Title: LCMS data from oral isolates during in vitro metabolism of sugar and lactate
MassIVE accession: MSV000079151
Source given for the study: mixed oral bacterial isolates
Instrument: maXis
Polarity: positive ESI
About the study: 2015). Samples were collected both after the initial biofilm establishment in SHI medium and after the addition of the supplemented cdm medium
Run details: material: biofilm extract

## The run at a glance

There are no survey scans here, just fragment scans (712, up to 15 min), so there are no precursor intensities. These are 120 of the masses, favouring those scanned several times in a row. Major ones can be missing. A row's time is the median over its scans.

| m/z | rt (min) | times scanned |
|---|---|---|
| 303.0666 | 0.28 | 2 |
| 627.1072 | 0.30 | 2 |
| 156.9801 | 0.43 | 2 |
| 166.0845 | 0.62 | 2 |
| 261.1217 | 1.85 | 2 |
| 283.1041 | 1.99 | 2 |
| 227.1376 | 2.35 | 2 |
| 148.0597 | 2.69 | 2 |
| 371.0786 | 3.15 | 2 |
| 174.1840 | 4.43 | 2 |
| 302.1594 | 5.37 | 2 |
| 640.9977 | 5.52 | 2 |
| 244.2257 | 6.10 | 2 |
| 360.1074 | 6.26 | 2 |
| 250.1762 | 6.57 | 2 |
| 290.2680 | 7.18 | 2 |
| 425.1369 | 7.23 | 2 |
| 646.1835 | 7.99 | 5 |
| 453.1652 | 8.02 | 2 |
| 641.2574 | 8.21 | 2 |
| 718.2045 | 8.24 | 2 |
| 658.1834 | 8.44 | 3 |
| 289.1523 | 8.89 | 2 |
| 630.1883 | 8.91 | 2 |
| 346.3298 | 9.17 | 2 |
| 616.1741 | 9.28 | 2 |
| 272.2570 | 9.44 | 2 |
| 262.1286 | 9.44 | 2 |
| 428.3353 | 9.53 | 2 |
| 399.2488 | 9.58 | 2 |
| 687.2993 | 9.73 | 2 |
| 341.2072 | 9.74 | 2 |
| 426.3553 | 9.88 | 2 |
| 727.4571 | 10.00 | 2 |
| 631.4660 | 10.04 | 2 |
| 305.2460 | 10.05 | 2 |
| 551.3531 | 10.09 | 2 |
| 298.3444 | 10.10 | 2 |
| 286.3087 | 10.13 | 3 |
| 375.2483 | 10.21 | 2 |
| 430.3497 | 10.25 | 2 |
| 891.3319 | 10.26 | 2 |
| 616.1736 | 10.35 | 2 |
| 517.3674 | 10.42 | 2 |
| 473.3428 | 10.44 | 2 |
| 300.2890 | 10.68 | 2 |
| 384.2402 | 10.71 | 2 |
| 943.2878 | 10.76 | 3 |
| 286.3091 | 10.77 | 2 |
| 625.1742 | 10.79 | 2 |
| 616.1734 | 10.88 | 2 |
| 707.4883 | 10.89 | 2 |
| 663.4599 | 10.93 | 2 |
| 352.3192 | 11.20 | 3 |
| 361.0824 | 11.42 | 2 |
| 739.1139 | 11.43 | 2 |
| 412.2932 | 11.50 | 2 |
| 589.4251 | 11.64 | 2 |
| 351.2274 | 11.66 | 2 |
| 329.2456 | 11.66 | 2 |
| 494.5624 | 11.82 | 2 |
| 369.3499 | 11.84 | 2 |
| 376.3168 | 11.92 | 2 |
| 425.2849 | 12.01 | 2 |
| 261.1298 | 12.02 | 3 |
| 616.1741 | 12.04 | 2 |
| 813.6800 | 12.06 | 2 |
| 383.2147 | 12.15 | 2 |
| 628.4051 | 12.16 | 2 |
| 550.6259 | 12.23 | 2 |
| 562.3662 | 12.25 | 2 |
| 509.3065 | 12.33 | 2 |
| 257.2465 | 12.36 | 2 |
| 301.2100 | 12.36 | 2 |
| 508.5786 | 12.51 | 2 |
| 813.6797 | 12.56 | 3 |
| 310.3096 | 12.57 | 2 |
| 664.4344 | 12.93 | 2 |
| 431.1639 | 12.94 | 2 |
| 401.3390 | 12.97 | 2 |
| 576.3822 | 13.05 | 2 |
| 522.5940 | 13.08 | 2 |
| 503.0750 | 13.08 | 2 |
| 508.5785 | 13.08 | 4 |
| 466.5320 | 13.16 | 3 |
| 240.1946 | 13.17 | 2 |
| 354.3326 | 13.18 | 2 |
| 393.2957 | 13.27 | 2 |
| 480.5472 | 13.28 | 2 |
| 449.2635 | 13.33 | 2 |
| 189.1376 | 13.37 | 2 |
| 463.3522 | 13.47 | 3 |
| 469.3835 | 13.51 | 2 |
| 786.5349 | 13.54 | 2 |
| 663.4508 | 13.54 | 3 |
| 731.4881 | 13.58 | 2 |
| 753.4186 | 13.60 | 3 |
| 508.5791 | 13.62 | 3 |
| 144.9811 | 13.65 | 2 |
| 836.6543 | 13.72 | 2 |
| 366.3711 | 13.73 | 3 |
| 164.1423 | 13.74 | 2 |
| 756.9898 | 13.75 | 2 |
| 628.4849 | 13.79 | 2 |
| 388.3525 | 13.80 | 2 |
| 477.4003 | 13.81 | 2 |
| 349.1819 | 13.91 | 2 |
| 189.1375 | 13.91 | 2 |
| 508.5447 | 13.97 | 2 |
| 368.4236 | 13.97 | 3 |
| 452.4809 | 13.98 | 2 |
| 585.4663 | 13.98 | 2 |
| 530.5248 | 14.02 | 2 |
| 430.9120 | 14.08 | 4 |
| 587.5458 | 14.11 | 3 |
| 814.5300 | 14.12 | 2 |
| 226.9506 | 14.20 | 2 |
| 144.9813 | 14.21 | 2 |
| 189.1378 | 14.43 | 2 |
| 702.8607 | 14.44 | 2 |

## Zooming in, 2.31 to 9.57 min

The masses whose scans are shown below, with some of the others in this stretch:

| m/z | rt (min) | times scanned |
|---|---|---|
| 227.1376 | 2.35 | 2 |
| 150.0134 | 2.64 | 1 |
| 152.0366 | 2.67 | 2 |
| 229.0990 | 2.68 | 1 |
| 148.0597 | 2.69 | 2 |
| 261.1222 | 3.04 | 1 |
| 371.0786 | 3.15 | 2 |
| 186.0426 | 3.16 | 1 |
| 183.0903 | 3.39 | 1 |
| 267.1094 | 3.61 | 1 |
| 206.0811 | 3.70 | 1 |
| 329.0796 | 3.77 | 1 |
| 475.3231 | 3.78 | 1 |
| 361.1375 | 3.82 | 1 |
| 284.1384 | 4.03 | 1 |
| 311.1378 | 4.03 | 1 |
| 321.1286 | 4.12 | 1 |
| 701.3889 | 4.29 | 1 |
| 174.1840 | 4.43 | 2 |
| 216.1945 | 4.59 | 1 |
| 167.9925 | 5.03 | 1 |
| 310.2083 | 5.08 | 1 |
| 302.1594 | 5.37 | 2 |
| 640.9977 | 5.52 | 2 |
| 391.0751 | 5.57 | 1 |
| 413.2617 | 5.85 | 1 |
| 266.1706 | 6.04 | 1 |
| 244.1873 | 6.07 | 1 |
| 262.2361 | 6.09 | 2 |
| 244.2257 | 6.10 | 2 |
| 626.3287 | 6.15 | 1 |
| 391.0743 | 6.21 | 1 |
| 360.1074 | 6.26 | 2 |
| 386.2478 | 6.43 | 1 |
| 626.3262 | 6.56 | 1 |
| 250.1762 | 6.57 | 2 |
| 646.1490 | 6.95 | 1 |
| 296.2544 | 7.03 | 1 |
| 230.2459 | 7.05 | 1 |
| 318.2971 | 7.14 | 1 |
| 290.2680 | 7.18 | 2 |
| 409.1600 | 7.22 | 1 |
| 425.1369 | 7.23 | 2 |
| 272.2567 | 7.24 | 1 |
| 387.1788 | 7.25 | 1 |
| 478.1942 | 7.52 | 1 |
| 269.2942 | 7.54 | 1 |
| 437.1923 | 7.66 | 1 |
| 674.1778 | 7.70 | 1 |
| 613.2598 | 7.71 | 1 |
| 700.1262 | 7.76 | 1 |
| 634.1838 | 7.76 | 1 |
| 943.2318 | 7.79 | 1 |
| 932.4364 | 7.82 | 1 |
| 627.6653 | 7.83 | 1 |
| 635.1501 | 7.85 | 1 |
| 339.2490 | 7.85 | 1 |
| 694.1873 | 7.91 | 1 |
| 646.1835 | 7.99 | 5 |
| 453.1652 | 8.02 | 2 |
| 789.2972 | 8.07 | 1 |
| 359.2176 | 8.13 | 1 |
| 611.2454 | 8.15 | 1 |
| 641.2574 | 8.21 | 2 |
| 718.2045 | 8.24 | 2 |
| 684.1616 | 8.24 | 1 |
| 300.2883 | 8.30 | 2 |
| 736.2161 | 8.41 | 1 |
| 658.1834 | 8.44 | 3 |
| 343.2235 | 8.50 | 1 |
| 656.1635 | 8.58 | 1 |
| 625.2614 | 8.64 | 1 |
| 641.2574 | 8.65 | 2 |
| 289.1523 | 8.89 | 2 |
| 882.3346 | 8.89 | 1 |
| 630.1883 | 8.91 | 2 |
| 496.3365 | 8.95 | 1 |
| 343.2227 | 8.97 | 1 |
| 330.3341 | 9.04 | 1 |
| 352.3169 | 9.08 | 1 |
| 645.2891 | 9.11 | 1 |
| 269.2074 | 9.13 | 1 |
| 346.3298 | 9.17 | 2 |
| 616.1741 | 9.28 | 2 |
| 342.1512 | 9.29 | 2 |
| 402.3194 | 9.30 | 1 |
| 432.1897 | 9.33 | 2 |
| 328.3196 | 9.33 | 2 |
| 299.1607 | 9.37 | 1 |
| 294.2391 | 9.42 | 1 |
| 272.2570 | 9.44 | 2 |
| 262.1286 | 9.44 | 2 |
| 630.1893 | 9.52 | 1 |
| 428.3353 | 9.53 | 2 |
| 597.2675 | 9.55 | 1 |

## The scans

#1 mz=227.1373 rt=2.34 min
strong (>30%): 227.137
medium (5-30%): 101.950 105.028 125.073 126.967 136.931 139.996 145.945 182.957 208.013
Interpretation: Best ion formula, uncertain: C11H19N2O3+. This scan alone may not settle the call. Much of the strong signal is not assigned to this ion.

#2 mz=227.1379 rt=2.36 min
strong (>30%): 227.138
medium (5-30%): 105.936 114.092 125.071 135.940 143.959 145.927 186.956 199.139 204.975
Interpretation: Best ion formula, uncertain: C11H19N2O3+. This scan alone may not settle the call.

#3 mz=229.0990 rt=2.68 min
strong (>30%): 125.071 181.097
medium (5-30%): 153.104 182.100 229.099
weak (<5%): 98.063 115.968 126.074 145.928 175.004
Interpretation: [M+H]+ of C10H16N2O2S; a weak lead is cyclo(methionylpropyl), CSCCC1NC(=O)C2CCCN2C1=O or something close to it.
Assigned peaks: 125.071 C6H9N2O+; 153.104 C8H13N2O+ (C2H4OS lost); 181.097 C9H13N2O2+ (CH4S lost); 229.099 C10H17N2O2S+ precursor

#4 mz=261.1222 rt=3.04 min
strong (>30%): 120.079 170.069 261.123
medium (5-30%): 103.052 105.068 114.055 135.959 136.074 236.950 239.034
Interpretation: The ion is C14H17N2O3+. This scan alone may not settle the call.

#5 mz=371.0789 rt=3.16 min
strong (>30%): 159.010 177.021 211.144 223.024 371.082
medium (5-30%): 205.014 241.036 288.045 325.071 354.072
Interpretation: Formula candidates: C17H15ClF3N2O2+ 0.73; C16H15F3N2O3P+ 0.22. Top candidate: [M+H]+ of C17H14ClF3N2O2. If C17H15ClF3N2O2+: assigned product ions: 325.071 C16H13ClF3N2+, 223.024 C8H7ClF3N2+, 205.014 C10H6ClN2O+, 159.010 C6H5ClFN2+. Precursor loses CH2O2 to 325.071.

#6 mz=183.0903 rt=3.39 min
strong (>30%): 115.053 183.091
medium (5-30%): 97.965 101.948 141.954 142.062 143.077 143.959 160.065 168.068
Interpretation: The ion is C12H11N2+. This scan alone may not settle the call.

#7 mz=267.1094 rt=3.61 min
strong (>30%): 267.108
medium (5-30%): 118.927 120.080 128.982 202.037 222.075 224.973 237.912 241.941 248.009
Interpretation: Best ion formula, uncertain: C14H16N2NaO2+. Another ion of the same compound would help confirm this.

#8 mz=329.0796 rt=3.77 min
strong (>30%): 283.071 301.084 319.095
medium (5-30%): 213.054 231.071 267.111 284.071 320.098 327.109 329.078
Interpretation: Precursor loses CO to 301.084, CH2O2 to 283.071.

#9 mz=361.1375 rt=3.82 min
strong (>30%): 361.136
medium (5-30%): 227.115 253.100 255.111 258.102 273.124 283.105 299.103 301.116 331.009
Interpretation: Best ion formula, uncertain: C18H21N2O6+. This scan alone may not settle the call.

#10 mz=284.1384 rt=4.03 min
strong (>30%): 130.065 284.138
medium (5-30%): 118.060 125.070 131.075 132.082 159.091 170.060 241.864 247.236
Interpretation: [M+H]+ of C16H17N3O2; a weak lead is cyclo(L-Trp-L-Pro), O=C1NC(Cc2c[nH]c3ccccc23)C(=O)N2CCCC12 or something close to it. Likely class: Carboxylic acids and derivatives.
Assigned peaks: 118.060 C3H8N3O2+; 125.070 C6H9N2O+; 130.065 C9H8N+; 132.082 C9H10N+; 159.091 C10H11N2+; 170.060 C11H8NO+; 284.138 C16H18N3O2+ precursor

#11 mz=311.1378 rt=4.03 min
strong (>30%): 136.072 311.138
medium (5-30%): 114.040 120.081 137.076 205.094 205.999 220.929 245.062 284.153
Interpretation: Best ion formula, uncertain: C18H19N2O3+. This scan alone may not settle the call. Much of the strong signal is not assigned to this ion.

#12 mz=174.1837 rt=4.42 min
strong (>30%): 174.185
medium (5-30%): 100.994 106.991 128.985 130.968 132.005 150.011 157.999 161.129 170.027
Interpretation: Best ion formula, uncertain: C10H24NO+. This scan alone may not settle the call.

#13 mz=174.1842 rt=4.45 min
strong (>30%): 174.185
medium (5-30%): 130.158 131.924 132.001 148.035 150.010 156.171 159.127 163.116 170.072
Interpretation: Best ion formula, uncertain: C10H24NO+. This scan alone may not settle the call.

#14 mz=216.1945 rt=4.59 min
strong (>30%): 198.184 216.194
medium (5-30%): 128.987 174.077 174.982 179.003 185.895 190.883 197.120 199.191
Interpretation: Likely formula C12H25NO2 ([M+H]+, ion C12H26NO2+). This scan alone may not settle the call.
Assigned peaks: 198.184 C12H24NO+ (H2O lost); 216.194 C12H26NO2+ precursor

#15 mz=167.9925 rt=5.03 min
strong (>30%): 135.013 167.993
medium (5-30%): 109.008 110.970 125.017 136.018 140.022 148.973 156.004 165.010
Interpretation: The ion is C7H6NS2+. This scan alone may not settle the call.

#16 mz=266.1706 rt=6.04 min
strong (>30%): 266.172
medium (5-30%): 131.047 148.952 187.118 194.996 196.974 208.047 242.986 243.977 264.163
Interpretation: The ion is C13H25NNaO3+. Another ion of the same compound would help confirm this.

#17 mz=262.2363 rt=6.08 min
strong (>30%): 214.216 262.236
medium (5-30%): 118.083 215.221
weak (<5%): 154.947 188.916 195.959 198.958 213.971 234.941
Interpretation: Best ion formula, uncertain: C14H32NO3+. This scan alone may not settle the call.
Assigned peaks: 214.216 C13H28NO+ (CH4O2 lost); 262.236 C14H32NO3+ precursor
Chance of each structure for C14H31NO3 [M+H]+: N,N-bis(2-hydroxyethyl)decan-1-amine oxide, CCCCCCCCCC[N+]([O-])(CCO)CCO: 22%; other: 78%

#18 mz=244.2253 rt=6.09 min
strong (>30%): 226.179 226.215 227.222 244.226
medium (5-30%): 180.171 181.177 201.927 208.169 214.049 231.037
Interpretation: Best ion formula, uncertain: C14H30NO2+. This scan alone may not settle the call.

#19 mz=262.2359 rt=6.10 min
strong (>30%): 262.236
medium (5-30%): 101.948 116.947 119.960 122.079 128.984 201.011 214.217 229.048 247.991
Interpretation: Best ion formula, uncertain: C14H32NO3+. This scan alone may not settle the call.

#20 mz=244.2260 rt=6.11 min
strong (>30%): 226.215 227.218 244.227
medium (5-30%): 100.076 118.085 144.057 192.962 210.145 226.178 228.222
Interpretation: Likely formula C14H29NO2 ([M+H]+, ion C14H30NO2+). This scan alone may not settle the call.
Assigned peaks: 100.076 C5H10NO+; 118.085 C5H12NO2+; 226.215 C14H28NO+ (H2O lost); 244.227 C14H30NO2+ precursor

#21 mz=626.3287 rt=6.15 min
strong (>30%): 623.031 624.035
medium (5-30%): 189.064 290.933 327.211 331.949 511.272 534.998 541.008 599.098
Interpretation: Best ion formula, uncertain: C31H44N7O7+. This scan alone may not settle the call. Much of the strong signal is not assigned to this ion.

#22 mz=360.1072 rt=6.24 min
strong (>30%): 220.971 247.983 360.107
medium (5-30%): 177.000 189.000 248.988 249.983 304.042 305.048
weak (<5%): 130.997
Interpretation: Best ion formula, uncertain: C18H23BrN3+.
Assigned peaks: 177.000 C5H10BrN2+; 189.000 C6H10BrN2+; 220.971 C9H6BrN2+; 247.983 C10H7BrN3+; 304.042 C14H15BrN3+ (C4H8 lost); 360.107 C18H23BrN3+ precursor

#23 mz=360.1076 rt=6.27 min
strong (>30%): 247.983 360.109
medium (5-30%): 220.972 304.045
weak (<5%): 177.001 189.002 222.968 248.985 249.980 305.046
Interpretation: Best ion formula, uncertain: C18H23BrN3+.
Assigned peaks: 177.001 C5H10BrN2+; 189.002 C6H10BrN2+; 220.972 C9H6BrN2+; 247.983 C10H7BrN3+; 304.045 C14H15BrN3+ (C4H8 lost); 360.109 C18H23BrN3+ precursor

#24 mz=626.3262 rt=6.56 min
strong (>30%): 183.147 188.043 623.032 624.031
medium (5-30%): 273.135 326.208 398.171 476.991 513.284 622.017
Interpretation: Best ion formula, uncertain: C31H44N7O7+. This scan alone may not settle the call. Much of the strong signal is not assigned to this ion.

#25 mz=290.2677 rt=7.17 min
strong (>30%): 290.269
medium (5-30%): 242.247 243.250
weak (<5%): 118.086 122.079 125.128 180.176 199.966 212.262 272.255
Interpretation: Best ion formula, uncertain: C16H36NO3+. This scan alone may not settle the call.
Assigned peaks: 118.086 C5H12NO2+; 242.247 C15H32NO+ (CH4O2 lost); 272.255 C16H34NO2+ (H2O lost); 290.269 C16H36NO3+ precursor

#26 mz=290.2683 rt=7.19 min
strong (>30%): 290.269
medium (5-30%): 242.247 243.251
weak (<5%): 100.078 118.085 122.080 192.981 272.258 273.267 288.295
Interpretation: Best ion formula, uncertain: C16H36NO3+. This scan alone may not settle the call.
Assigned peaks: 118.085 C5H12NO2+; 122.080 C4H12NO3+; 242.247 C15H32NO+ (CH4O2 lost); 272.258 C16H34NO2+ (H2O lost); 290.269 C16H36NO3+ precursor

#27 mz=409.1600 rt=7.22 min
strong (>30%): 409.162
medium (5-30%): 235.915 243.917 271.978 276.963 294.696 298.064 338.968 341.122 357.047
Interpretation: Best ion formula, uncertain: C22H26NaO6+. Another ion of the same compound would help confirm this.

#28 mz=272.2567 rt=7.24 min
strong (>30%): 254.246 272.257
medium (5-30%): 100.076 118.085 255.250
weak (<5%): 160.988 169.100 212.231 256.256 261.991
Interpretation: Likely formula C16H33NO2 ([M+H]+, ion C16H34NO2+). This scan alone may not settle the call.
Assigned peaks: 100.076 C5H10NO+; 118.085 C5H12NO2+; 254.246 C16H32NO+ (H2O lost); 272.257 C16H34NO2+ precursor

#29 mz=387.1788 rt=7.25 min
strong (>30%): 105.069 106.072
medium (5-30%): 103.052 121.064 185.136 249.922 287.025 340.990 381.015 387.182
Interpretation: Likely Cc1ccc(C2OC3COC(c4ccc(C)cc4)OC3C(C(O)CO)O2)cc1 (C22H26O6, [M+H]+).
Assigned peaks: 103.052 C8H7+; 105.069 C8H9+; 121.064 C8H9O+; 387.182 C22H27O6+ precursor
Chance of each structure for C22H26O6 [M+H]+: Cc1ccc(C2OC3COC(c4ccc(C)cc4)OC3C(C(O)CO)O2)cc1: 72%; other: 28%

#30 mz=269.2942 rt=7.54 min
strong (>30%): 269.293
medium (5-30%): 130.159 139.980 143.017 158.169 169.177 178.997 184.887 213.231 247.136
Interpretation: Precursor loses C4H8 to 213.231. Fragments with one fitting formula: 130.159 C8H20N+.

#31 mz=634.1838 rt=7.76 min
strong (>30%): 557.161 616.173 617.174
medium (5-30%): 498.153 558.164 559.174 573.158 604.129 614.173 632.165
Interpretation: Formula candidates: C31H38BrFNO7+ 0.81; C35H28N3O9+ 0.19. Top candidate: [M+H]+ of C31H37BrFNO7. If C31H38BrFNO7+: peaks explained: 616.173 C31H36BrFNO6+, 614.173 C31H37BrNO7+, 604.129 C29H32BrFNO7+, 573.158 C30H35BrFO5+, 558.164 C29H34BrFNO4+. Precursor loses H2O to 616.173, HF to 614.173.

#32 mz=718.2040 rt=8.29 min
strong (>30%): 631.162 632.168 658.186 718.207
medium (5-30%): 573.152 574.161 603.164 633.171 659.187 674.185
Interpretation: Formula candidates: C33H36NO17+ 0.14.

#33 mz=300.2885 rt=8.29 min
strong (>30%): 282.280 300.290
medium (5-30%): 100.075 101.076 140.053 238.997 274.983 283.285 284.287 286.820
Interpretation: Best ion formula, uncertain: C18H38NO2+.
Assigned peaks: 100.075 C5H10NO+; 282.280 C18H36NO+ (H2O lost); 300.290 C18H38NO2+ precursor

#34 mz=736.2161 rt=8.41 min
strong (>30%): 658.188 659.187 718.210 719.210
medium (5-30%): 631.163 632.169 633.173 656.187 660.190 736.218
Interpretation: Formula candidates: C26H42NO23+ 0.12.

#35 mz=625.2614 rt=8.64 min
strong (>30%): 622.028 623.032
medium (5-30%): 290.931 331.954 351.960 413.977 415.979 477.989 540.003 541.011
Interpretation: Best ion formula, uncertain: C36H37N2O8+. Much of the strong signal is not assigned to this ion.

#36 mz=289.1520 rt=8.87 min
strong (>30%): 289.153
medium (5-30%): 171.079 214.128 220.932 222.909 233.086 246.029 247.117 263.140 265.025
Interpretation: Best ion formula, uncertain: C12H27NaO4P+. This scan alone may not settle the call.

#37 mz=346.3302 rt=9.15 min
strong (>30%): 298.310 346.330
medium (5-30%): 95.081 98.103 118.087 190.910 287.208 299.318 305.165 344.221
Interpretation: Best ion formula, uncertain: C20H44NO3+. This scan alone may not settle the call.

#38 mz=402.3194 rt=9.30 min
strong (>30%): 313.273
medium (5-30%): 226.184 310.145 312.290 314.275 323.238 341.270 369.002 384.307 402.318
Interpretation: Formula candidates: C22H44NO5+ 0.46. Precursor loses H2O to 384.307.

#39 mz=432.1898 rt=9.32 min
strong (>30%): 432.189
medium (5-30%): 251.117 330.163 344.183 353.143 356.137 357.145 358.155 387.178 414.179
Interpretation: Formula candidates: C25H26N3O4+ 0.14. Precursor loses H2O to 414.179.

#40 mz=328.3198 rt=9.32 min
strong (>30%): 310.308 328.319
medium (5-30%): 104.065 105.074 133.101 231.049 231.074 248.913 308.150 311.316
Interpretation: Best ion formula, uncertain: C20H42NO2+.
Assigned peaks: 133.101 C10H13+; 310.308 C20H40NO+ (H2O lost); 328.319 C20H42NO2+ precursor

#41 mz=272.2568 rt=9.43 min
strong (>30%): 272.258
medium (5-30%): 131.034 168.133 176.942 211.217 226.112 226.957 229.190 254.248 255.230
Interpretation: Best ion formula, uncertain: C16H34NO2+. This scan alone may not settle the call.

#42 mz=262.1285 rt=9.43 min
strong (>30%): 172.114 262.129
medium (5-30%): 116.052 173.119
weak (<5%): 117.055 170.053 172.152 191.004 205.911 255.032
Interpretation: Formula candidates: C15H20NOS+ 0.16.

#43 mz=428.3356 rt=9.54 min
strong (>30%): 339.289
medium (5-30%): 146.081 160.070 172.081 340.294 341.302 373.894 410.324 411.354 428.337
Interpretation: Best ion formula, uncertain: C24H46NO5+.
Assigned peaks: 146.081 C6H12NO3+; 339.289 C21H39O3+ (C3H7NO2 lost); 341.302 C21H41O3+ (C3H5NO2 lost); 410.324 C24H44NO4+ (H2O lost); 428.337 C24H46NO5+ precursor

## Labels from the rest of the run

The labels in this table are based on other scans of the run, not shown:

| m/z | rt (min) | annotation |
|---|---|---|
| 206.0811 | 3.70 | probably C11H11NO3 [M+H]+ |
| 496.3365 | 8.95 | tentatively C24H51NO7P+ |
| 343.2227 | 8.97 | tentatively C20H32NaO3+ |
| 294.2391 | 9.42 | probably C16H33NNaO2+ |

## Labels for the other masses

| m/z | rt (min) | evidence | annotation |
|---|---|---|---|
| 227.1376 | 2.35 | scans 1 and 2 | tentatively C11H19N2O3+ (the spectrum may be mixed) |
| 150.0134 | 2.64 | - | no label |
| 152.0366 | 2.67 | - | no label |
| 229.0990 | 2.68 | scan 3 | tentatively cyclo(methionylpropyl) or an isomer, C10H16N2O2S [M+H]+ |
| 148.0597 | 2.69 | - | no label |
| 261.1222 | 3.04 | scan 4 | probably C14H17N2O3+ |
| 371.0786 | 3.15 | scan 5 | no label |
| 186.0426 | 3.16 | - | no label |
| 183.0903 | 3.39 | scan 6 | probably C12H11N2+ |
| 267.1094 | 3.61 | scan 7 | tentatively C14H16N2NaO2+ |
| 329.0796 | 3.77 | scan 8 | no label |
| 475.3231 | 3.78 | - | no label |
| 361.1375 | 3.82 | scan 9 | tentatively C18H21N2O6+ |
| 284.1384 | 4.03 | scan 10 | tentatively cyclo(L-Trp-L-Pro) or an isomer, C16H17N3O2 [M+H]+ |
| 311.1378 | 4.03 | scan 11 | tentatively C18H19N2O3+ (the spectrum may be mixed) |
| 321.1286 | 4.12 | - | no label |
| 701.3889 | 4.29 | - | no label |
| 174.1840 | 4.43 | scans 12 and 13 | tentatively C10H24NO+ |
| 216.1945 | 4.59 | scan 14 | probably C12H25NO2 [M+H]+ |
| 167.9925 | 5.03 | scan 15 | probably C7H6NS2+ |
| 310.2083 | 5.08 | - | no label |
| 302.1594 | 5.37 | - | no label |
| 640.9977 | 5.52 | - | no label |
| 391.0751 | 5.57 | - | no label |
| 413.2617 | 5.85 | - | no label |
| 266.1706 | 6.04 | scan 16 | probably C13H25NNaO3+ |
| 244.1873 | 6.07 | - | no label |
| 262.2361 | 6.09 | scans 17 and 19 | tentatively C14H32NO3+ |
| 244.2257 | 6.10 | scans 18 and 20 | probably C14H29NO2 [M+H]+ |
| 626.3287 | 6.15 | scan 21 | tentatively C31H44N7O7+ (the spectrum may be mixed) |
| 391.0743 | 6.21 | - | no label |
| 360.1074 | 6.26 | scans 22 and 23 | tentatively C18H23BrN3+ |
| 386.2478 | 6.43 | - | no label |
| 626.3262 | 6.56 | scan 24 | tentatively C31H44N7O7+ (the spectrum may be mixed) |
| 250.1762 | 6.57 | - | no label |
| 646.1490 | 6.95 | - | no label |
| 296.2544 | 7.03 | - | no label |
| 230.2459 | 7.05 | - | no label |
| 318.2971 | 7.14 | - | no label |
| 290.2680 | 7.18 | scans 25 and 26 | tentatively C16H36NO3+ |
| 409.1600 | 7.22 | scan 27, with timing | probably [M+Na]+ of the molecule that gives 387.1788 (C22H26O6) |
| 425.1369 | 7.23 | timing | probably [M+K]+ of the molecule that gives 387.1788 (C22H26O6) |
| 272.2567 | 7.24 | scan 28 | probably C16H33NO2 [M+H]+ |
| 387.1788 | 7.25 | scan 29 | likely Cc1ccc(C2OC3COC(c4ccc(C)cc4)OC3C(C(O)CO)O2)cc1, C22H26O6 [M+H]+ |
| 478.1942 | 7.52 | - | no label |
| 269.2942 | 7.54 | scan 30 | no label |
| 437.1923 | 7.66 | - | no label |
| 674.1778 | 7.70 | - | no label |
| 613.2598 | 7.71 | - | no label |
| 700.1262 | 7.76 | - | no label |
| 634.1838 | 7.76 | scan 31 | no label |
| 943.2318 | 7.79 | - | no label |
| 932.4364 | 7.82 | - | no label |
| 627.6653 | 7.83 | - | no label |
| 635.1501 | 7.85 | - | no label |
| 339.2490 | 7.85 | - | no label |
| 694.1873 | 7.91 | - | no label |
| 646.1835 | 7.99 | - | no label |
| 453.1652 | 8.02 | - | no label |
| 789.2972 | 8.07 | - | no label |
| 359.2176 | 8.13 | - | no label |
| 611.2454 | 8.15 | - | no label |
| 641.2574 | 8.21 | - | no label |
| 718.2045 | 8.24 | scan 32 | no label |
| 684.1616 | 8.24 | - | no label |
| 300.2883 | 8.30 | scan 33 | tentatively C18H38NO2+ |
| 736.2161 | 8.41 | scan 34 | no label |
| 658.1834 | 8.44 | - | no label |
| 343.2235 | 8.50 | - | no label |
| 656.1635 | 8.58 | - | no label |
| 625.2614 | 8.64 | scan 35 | tentatively C36H37N2O8+ (the spectrum may be mixed) |
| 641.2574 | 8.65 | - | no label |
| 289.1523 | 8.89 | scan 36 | tentatively C12H27NaO4P+ |
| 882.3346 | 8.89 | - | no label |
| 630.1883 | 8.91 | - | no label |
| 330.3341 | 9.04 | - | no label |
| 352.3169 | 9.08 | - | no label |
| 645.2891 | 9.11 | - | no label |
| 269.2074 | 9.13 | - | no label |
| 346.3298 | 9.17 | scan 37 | tentatively C20H44NO3+ |
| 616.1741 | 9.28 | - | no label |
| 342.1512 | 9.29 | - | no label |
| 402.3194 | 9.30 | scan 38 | no label |
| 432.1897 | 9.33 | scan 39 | no label |
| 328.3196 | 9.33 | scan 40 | tentatively C20H42NO2+ |
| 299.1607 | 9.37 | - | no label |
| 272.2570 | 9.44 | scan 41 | tentatively C16H34NO2+ |
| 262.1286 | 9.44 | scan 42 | no label |
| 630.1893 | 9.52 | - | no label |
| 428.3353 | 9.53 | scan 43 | tentatively C24H46NO5+ |
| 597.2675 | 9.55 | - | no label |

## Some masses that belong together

- At 7.25 min, 3 masses probably come from one molecule, likely Cc1ccc(C2OC3COC(c4ccc(C)cc4)OC3C(C(O)CO)O2)cc1 (C22H26O6): 387.1788 [M+H]+, 409.1600 [M+Na]+ and 425.1369 [M+K]+.